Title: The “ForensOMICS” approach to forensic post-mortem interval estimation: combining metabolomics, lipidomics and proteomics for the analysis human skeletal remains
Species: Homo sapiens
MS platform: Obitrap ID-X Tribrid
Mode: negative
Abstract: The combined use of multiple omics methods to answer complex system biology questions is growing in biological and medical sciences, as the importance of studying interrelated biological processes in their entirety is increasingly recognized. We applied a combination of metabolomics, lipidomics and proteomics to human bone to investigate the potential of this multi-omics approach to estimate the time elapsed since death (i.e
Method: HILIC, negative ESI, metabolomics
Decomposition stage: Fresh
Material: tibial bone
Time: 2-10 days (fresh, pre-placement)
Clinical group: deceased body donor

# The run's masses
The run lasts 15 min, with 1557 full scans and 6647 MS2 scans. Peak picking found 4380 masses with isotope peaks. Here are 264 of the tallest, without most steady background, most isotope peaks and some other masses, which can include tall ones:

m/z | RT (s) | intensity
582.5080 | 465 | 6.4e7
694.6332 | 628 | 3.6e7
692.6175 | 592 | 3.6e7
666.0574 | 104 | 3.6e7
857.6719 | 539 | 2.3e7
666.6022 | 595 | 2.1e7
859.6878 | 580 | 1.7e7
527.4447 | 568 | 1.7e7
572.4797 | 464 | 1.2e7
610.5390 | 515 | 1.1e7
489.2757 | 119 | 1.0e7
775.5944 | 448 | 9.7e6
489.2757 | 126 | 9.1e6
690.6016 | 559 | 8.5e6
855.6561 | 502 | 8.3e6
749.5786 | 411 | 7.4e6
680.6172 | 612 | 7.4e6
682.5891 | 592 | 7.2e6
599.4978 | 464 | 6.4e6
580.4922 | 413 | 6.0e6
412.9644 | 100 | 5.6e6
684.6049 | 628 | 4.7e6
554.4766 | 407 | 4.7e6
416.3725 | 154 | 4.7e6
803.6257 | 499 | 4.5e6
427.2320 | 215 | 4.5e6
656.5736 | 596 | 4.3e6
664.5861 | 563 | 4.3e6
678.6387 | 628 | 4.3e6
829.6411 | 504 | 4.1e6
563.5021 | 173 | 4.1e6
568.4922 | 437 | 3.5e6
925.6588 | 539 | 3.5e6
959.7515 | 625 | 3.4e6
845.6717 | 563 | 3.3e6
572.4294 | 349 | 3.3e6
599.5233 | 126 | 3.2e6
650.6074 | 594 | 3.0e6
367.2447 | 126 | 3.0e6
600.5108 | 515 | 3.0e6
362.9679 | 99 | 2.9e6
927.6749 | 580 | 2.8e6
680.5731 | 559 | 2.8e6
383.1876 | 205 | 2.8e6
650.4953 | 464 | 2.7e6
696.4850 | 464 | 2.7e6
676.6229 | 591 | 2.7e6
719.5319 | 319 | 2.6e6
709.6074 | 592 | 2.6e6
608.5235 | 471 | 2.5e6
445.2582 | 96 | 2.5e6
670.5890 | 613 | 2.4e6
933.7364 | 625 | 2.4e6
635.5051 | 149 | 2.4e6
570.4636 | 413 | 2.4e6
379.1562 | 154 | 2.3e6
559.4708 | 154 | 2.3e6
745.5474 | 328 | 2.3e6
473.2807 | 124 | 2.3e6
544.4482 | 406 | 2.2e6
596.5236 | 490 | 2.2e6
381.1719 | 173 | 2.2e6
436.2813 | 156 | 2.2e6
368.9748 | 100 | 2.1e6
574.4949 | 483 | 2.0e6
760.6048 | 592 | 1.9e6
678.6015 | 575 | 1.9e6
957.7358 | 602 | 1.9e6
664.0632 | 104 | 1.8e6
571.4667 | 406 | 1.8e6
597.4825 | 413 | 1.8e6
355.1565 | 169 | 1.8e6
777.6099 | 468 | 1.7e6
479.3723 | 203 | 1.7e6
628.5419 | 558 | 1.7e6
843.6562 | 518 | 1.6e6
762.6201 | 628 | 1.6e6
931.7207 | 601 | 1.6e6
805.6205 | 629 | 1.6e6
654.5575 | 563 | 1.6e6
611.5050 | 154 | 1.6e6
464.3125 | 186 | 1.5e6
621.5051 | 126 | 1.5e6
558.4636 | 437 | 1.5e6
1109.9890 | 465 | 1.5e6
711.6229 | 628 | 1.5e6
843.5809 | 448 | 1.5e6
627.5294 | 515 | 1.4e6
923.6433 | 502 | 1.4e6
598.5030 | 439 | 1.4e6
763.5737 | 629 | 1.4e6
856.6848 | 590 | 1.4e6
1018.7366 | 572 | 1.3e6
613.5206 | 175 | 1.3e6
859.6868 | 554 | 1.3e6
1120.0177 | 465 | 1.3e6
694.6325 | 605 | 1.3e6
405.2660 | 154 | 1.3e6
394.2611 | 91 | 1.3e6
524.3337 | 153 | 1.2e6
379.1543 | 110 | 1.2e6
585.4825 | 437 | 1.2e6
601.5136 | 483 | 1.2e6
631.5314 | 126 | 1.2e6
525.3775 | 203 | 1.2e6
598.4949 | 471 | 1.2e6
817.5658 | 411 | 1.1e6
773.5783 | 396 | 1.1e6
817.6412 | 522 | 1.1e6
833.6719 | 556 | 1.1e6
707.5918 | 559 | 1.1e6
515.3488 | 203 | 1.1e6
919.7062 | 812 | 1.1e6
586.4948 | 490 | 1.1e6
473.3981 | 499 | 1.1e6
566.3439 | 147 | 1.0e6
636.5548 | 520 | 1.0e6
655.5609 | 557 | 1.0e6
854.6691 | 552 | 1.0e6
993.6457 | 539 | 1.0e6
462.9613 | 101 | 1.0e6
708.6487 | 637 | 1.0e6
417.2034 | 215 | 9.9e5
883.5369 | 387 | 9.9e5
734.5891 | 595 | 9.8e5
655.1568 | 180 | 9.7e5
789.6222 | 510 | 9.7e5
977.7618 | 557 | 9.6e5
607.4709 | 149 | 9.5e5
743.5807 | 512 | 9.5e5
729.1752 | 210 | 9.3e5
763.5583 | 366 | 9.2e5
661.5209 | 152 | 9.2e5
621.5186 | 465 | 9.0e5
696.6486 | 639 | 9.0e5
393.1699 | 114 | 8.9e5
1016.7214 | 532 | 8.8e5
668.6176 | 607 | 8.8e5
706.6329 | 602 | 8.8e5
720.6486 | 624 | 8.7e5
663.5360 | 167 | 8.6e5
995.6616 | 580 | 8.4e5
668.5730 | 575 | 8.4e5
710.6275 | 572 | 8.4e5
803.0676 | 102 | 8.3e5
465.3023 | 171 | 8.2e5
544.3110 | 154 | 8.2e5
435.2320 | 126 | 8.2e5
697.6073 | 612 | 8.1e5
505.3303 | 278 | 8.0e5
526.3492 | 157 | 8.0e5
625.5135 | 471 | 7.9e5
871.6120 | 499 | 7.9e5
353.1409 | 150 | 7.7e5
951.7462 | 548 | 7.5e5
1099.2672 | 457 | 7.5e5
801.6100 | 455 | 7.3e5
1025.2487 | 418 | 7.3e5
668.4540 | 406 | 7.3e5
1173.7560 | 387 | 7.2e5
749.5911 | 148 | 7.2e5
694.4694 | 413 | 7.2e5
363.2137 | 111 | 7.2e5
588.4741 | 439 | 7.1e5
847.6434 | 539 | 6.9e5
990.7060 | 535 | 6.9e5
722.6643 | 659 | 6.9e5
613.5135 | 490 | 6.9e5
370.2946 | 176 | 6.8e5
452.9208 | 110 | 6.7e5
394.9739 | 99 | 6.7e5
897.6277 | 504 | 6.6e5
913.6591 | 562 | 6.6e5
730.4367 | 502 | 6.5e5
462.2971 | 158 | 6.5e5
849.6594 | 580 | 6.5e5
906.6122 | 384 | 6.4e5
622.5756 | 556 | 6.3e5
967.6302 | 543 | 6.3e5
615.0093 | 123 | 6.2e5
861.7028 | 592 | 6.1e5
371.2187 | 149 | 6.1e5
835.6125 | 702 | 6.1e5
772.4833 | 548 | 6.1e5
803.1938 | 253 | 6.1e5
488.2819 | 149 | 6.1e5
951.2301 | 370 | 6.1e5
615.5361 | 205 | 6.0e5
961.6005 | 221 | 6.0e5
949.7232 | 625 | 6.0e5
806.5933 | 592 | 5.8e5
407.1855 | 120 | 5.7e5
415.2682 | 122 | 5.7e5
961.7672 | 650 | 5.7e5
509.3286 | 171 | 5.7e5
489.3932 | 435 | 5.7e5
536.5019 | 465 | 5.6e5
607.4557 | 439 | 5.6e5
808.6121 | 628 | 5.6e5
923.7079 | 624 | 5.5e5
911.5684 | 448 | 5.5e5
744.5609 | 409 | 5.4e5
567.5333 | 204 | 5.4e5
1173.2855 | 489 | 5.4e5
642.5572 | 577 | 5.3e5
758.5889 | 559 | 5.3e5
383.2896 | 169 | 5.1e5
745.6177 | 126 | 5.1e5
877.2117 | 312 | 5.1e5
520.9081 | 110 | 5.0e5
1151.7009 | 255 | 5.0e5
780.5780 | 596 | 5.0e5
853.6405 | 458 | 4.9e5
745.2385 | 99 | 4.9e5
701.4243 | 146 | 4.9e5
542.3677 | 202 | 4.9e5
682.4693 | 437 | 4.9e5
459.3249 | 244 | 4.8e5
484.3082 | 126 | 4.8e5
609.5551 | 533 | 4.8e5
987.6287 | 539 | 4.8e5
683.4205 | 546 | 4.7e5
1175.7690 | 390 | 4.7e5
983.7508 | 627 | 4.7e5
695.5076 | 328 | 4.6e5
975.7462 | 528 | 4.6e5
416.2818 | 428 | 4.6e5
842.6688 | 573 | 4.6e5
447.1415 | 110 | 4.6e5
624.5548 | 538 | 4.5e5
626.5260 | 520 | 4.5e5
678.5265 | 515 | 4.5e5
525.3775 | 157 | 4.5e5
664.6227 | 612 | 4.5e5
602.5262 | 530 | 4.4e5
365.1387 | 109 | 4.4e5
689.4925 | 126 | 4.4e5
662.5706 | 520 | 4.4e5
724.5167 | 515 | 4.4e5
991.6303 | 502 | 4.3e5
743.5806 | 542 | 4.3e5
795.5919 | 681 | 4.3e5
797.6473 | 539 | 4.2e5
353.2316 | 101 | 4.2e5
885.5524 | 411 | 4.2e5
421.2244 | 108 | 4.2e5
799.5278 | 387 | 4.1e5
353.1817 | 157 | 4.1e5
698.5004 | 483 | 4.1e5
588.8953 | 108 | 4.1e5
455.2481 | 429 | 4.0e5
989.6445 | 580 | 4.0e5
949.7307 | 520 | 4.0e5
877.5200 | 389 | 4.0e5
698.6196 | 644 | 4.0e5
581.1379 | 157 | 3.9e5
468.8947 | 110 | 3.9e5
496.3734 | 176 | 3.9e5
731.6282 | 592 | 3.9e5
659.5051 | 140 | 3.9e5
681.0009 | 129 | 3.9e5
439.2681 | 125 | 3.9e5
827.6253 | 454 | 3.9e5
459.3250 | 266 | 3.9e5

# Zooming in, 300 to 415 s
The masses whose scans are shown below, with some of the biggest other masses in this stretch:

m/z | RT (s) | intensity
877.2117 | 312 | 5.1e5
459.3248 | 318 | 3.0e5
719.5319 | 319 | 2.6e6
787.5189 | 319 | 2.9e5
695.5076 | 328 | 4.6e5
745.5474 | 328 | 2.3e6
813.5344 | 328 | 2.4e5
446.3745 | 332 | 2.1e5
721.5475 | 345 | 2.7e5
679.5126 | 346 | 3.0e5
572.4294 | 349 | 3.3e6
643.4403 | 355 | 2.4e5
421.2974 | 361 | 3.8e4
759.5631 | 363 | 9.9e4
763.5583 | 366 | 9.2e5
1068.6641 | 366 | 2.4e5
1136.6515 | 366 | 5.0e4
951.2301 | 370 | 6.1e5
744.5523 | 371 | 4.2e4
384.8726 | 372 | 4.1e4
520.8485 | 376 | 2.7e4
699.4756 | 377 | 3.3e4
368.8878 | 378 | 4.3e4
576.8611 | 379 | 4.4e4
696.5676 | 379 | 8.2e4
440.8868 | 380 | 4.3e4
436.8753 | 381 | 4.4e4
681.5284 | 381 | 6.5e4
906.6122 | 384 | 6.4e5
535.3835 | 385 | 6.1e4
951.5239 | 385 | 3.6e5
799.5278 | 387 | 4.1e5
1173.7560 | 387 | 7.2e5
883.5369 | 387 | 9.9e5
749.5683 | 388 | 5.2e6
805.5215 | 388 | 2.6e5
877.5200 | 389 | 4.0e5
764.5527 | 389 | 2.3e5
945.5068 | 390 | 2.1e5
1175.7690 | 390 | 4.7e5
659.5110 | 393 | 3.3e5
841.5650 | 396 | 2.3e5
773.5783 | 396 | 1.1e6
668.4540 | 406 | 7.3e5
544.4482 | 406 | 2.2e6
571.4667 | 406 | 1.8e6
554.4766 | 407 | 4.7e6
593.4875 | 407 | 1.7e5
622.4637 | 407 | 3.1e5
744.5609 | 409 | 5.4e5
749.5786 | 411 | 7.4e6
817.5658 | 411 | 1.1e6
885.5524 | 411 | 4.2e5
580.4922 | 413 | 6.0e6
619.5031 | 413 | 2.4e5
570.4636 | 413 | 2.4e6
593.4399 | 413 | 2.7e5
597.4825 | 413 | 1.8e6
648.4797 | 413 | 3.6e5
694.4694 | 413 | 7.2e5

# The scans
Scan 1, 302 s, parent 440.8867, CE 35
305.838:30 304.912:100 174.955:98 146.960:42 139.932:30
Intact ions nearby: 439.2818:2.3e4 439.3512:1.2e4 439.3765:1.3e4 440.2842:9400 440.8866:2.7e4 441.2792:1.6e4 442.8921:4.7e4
Likely inorganic or metal-containing ion.

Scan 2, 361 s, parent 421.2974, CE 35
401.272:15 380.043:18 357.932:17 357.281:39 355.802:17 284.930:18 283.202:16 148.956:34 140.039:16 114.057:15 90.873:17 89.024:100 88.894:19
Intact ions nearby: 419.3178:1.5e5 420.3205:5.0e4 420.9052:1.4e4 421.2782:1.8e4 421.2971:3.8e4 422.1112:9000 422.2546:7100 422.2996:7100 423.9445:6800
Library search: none. No confident formula. Neutral losses: CH2O2 + H2O to 357.281.

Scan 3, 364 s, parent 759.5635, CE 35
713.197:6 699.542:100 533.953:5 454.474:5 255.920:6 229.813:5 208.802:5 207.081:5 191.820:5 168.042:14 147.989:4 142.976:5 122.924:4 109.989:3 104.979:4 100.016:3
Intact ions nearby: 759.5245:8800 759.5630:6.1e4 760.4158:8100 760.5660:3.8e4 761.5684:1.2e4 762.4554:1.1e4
sphingomyelin; SM 35:2;O2; C40H79N2O6P; [M+HCOO]-.
Fragment ions: 142.976: CH4O6P- | 168.042: C4H11NO4P- | 207.081: C15H11O- | 699.542: C39H76N2O6P- (C2H4O2 lost)

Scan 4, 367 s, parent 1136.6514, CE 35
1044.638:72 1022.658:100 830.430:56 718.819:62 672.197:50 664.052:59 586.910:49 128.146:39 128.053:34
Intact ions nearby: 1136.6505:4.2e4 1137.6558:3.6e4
Tentative composition C54H99NNaO22-. Another ion of the same compound would help confirm this.

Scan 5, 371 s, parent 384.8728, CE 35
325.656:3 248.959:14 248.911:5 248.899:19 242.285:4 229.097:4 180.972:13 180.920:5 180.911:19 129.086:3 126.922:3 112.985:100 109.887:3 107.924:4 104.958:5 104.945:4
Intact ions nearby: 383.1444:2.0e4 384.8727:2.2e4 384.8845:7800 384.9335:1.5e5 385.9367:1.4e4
Likely inorganic or metal-containing ion. The spectrum may be mixed.

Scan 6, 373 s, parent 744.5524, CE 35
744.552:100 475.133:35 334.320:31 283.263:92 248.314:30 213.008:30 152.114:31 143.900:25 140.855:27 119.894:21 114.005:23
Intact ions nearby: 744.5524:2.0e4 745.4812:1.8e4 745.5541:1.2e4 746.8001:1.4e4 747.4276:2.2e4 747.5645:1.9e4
Tentative composition C41H79NO8P-.

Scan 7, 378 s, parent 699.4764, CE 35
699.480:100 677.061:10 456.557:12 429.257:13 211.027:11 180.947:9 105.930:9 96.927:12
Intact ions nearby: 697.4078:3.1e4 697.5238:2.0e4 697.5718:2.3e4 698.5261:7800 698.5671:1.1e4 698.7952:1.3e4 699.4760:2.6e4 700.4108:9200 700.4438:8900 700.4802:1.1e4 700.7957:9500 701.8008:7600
Tentative composition C39H70O8P-. The selected precursor is its M+2 isotope peak.

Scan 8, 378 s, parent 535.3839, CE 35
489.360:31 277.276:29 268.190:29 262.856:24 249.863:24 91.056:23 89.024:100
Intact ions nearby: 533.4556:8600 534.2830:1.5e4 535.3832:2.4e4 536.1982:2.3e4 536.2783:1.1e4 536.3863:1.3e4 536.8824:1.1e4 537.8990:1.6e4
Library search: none. No confident formula.

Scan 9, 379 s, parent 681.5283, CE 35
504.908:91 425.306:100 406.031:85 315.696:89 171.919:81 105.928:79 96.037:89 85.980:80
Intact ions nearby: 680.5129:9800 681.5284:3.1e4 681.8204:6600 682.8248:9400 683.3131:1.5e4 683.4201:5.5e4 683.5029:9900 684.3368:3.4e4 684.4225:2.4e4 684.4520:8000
Likely inorganic or metal-containing ion.

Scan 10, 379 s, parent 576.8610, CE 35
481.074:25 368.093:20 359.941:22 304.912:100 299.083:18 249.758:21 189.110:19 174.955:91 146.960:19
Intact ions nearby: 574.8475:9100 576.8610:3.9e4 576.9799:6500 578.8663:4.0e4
Likely inorganic or metal-containing ion.

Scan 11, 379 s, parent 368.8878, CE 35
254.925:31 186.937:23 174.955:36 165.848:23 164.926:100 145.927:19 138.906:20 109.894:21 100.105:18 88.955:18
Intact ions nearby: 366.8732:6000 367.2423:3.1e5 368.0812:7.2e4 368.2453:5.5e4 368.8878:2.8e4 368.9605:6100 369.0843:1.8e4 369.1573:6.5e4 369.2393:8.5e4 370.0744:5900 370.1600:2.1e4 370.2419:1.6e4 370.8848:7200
Likely inorganic or metal-containing ion. The spectrum may be mixed.

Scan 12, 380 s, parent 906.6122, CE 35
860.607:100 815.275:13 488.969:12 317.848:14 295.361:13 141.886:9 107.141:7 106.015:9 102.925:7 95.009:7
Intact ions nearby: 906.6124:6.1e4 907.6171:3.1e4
Tentative composition C51H89NO10P-. A better scan would help confirm this.
Fragment ions: 106.015: C2H4NO4- | 860.607: C50H87NO8P- (CH2O2 lost)

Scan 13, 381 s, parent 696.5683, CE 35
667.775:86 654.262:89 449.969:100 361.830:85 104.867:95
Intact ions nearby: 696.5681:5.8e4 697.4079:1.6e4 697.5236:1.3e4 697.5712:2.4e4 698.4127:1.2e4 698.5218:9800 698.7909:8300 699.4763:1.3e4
Likely inorganic or metal-containing ion.

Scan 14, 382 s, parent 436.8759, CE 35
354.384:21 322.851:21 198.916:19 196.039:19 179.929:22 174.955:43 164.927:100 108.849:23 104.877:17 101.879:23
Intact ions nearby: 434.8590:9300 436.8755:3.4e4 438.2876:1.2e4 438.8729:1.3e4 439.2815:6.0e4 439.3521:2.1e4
Likely inorganic or metal-containing ion.

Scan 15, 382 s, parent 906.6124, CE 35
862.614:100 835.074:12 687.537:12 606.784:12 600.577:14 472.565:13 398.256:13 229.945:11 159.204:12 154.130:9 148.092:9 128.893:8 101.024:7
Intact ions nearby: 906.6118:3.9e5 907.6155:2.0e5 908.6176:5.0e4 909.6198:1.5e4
The ion is C47H88NO15-. A better scan would help confirm this.

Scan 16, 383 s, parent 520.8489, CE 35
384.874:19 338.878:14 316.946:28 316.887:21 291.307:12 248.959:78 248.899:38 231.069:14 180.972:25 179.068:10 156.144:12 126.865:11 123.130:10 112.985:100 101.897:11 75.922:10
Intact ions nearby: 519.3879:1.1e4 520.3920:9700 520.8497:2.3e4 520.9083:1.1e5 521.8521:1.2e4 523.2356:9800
Likely inorganic or metal-containing ion. The spectrum may be mixed.

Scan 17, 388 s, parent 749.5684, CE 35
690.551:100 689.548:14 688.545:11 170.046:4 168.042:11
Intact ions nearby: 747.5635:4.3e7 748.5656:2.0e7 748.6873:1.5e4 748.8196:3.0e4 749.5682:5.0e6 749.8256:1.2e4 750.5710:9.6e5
Tentative composition C40H80N2O8P-. The selected precursor is its M+2 isotope peak.

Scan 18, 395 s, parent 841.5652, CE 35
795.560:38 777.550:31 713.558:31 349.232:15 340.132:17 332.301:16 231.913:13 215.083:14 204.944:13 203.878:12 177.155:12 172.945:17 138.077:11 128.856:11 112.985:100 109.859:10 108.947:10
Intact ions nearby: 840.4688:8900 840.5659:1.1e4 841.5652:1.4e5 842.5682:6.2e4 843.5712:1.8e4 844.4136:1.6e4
The ion is C43H83N2NaO10P-. Another ion of the same compound would help confirm this.
Fragment ions: 112.985: C2H2NaO4- | 138.077: C4H12NO4- | 777.550: C42H79N2NaO7P- (CH2O2 + H2O lost) | 795.560: C42H81N2NaO8P- (CH2O2 lost)

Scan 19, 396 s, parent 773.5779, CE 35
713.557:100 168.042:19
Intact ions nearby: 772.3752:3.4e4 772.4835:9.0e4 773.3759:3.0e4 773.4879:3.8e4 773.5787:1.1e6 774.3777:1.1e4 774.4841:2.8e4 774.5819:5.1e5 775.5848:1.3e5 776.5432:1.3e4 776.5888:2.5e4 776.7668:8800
Fragments are those of a sphingomyelin. Mass fits SM 36:2;O2, C41H81N2O6P, as [M+HCOO]-.
Fragment ions: 168.042: C4H11NO4P- | 713.557: C40H78N2O6P- (C2H4O2 lost)

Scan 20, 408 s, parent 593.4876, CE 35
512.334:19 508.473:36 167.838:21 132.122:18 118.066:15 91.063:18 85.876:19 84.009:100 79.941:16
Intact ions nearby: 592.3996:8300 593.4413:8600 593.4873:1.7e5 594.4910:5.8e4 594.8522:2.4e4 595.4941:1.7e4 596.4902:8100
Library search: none. No confident formula.

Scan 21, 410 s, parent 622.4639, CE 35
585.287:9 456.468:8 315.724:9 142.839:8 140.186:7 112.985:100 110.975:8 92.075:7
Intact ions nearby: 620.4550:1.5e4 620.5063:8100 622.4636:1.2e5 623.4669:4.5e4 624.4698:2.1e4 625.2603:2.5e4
Tentative composition C34H65NNaO7-. Another ion of the same compound would help confirm this.
Fragment ions: 112.985: C2H2NaO4-

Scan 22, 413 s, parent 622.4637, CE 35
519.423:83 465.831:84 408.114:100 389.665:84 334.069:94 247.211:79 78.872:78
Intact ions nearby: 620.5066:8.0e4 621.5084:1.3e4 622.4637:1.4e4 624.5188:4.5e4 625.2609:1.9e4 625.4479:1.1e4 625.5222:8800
Tentative composition C34H65NNaO7-. Another ion of the same compound would help confirm this. Some main peaks are unassigned, so the spectrum may be mixed.

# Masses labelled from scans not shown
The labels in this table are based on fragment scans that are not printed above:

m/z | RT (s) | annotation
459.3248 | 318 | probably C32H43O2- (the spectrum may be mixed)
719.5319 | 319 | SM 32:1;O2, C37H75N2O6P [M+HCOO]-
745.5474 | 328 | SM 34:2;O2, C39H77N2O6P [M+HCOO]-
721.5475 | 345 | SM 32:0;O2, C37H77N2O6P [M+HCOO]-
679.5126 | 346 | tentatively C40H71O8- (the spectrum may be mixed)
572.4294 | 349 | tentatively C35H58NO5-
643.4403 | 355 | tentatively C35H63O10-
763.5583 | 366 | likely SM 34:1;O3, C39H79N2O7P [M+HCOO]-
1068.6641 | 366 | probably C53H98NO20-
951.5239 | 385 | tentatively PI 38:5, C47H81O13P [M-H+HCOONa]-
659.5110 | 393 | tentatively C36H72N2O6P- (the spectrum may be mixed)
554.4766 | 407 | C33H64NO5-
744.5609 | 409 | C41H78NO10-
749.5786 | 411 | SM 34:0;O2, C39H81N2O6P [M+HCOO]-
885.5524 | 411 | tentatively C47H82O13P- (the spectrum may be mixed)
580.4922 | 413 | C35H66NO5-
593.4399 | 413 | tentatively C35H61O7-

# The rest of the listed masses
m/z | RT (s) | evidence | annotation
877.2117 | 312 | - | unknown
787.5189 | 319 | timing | probably [M+HCOO+HCOONa]- of the molecule that gives 719.5319 (SM 32:1;O2)
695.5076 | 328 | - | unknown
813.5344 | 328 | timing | probably [M+HCOO+HCOONa]- of the molecule that gives 745.5474 (SM 34:2;O2)
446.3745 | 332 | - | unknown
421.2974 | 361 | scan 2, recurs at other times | unknown (perhaps background, or a peak's tail)
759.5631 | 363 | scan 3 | SM 35:2;O2, C40H79N2O6P [M+HCOO]-
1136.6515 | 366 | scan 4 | tentatively C54H99NNaO22-
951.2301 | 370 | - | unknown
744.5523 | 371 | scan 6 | tentatively C41H79NO8P-
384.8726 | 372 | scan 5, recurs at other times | probably an inorganic or metal-containing ion (perhaps background, or a peak's tail)
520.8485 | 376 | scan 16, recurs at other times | probably an inorganic or metal-containing ion (perhaps background, or a peak's tail)
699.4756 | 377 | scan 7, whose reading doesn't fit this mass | unknown
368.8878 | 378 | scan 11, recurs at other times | probably an inorganic or metal-containing ion (perhaps background, or a peak's tail)
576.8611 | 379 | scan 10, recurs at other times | probably an inorganic or metal-containing ion (perhaps background, or a peak's tail)
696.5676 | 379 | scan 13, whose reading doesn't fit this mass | unknown
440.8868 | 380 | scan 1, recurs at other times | probably an inorganic or metal-containing ion (perhaps background, or a peak's tail)
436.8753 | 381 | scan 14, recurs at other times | probably an inorganic or metal-containing ion (perhaps background, or a peak's tail)
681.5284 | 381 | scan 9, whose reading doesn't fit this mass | unknown
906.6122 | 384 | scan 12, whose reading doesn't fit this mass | unknown
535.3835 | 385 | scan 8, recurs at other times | unknown (perhaps background, or a peak's tail)
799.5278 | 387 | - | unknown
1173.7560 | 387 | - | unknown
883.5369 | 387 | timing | probably [M-H]- of the molecule that gives 951.5239 (tentatively PI 38:5)
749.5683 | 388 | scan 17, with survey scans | probably an isotope peak of 747.5634
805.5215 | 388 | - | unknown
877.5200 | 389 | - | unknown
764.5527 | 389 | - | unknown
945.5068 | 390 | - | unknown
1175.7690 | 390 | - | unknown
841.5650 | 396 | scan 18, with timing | probably [M+HCOO+HCOONa]- of the molecule that gives 773.5783 (SM 36:2;O2)
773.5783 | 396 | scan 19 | SM 36:2;O2, C41H81N2O6P [M+HCOO]-
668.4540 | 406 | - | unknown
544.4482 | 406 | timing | probably [M+Cl]- of the molecule that gives 554.4766 (C32H63NO3)
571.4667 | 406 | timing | probably [M+NO3]- of the molecule that gives 554.4766 (C32H63NO3)
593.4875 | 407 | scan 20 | unknown
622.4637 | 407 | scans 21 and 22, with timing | probably [M+HCOO+HCOONa]- of the molecule that gives 554.4766 (C32H63NO3)
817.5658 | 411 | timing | probably [M+HCOO+HCOONa]- of the molecule that gives 749.5786 (SM 34:0;O2)
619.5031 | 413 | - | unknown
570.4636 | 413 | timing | probably [M+Cl]- of the molecule that gives 580.4922 (C34H65NO3)
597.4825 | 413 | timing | probably [M+NO3]- of the molecule that gives 580.4922 (C34H65NO3)
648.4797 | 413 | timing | probably [M+HCOO+HCOONa]- of the molecule that gives 580.4922 (C34H65NO3)
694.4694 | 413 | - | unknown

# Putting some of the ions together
- At 319 s, 2 masses probably come from one molecule, SM 32:1;O2 (C37H75N2O6P): 719.5319 [M+HCOO]- and 787.5189 [M+HCOO+HCOONa]-.
- At 328 s, 2 masses probably come from one molecule, SM 34:2;O2 (C39H77N2O6P): 745.5474 [M+HCOO]- and 813.5344 [M+HCOO+HCOONa]-.
- At 385 s, 2 masses probably come from one molecule, tentatively PI 38:5 (C47H81O13P): 951.5239 [M-H+HCOONa]- and 883.5369 [M-H]-.
- At 396 s, 2 masses probably come from one molecule, SM 36:2;O2 (C41H81N2O6P): 773.5783 [M+HCOO]- and 841.5650 [M+HCOO+HCOONa]-.
- At 407 s, 4 masses probably come from one molecule, C32H63NO3: 554.4766 [M+HCOO]-, 544.4482 [M+Cl]-, 571.4667 [M+NO3]- and 622.4637 [M+HCOO+HCOONa]-.
- At 411 s, 2 masses probably come from one molecule, SM 34:0;O2 (C39H81N2O6P): 749.5786 [M+HCOO]- and 817.5658 [M+HCOO+HCOONa]-.
- At 413 s, 4 masses probably come from one molecule, C34H65NO3: 580.4922 [M+HCOO]-, 570.4636 [M+Cl]-, 597.4825 [M+NO3]- and 648.4797 [M+HCOO+HCOONa]-.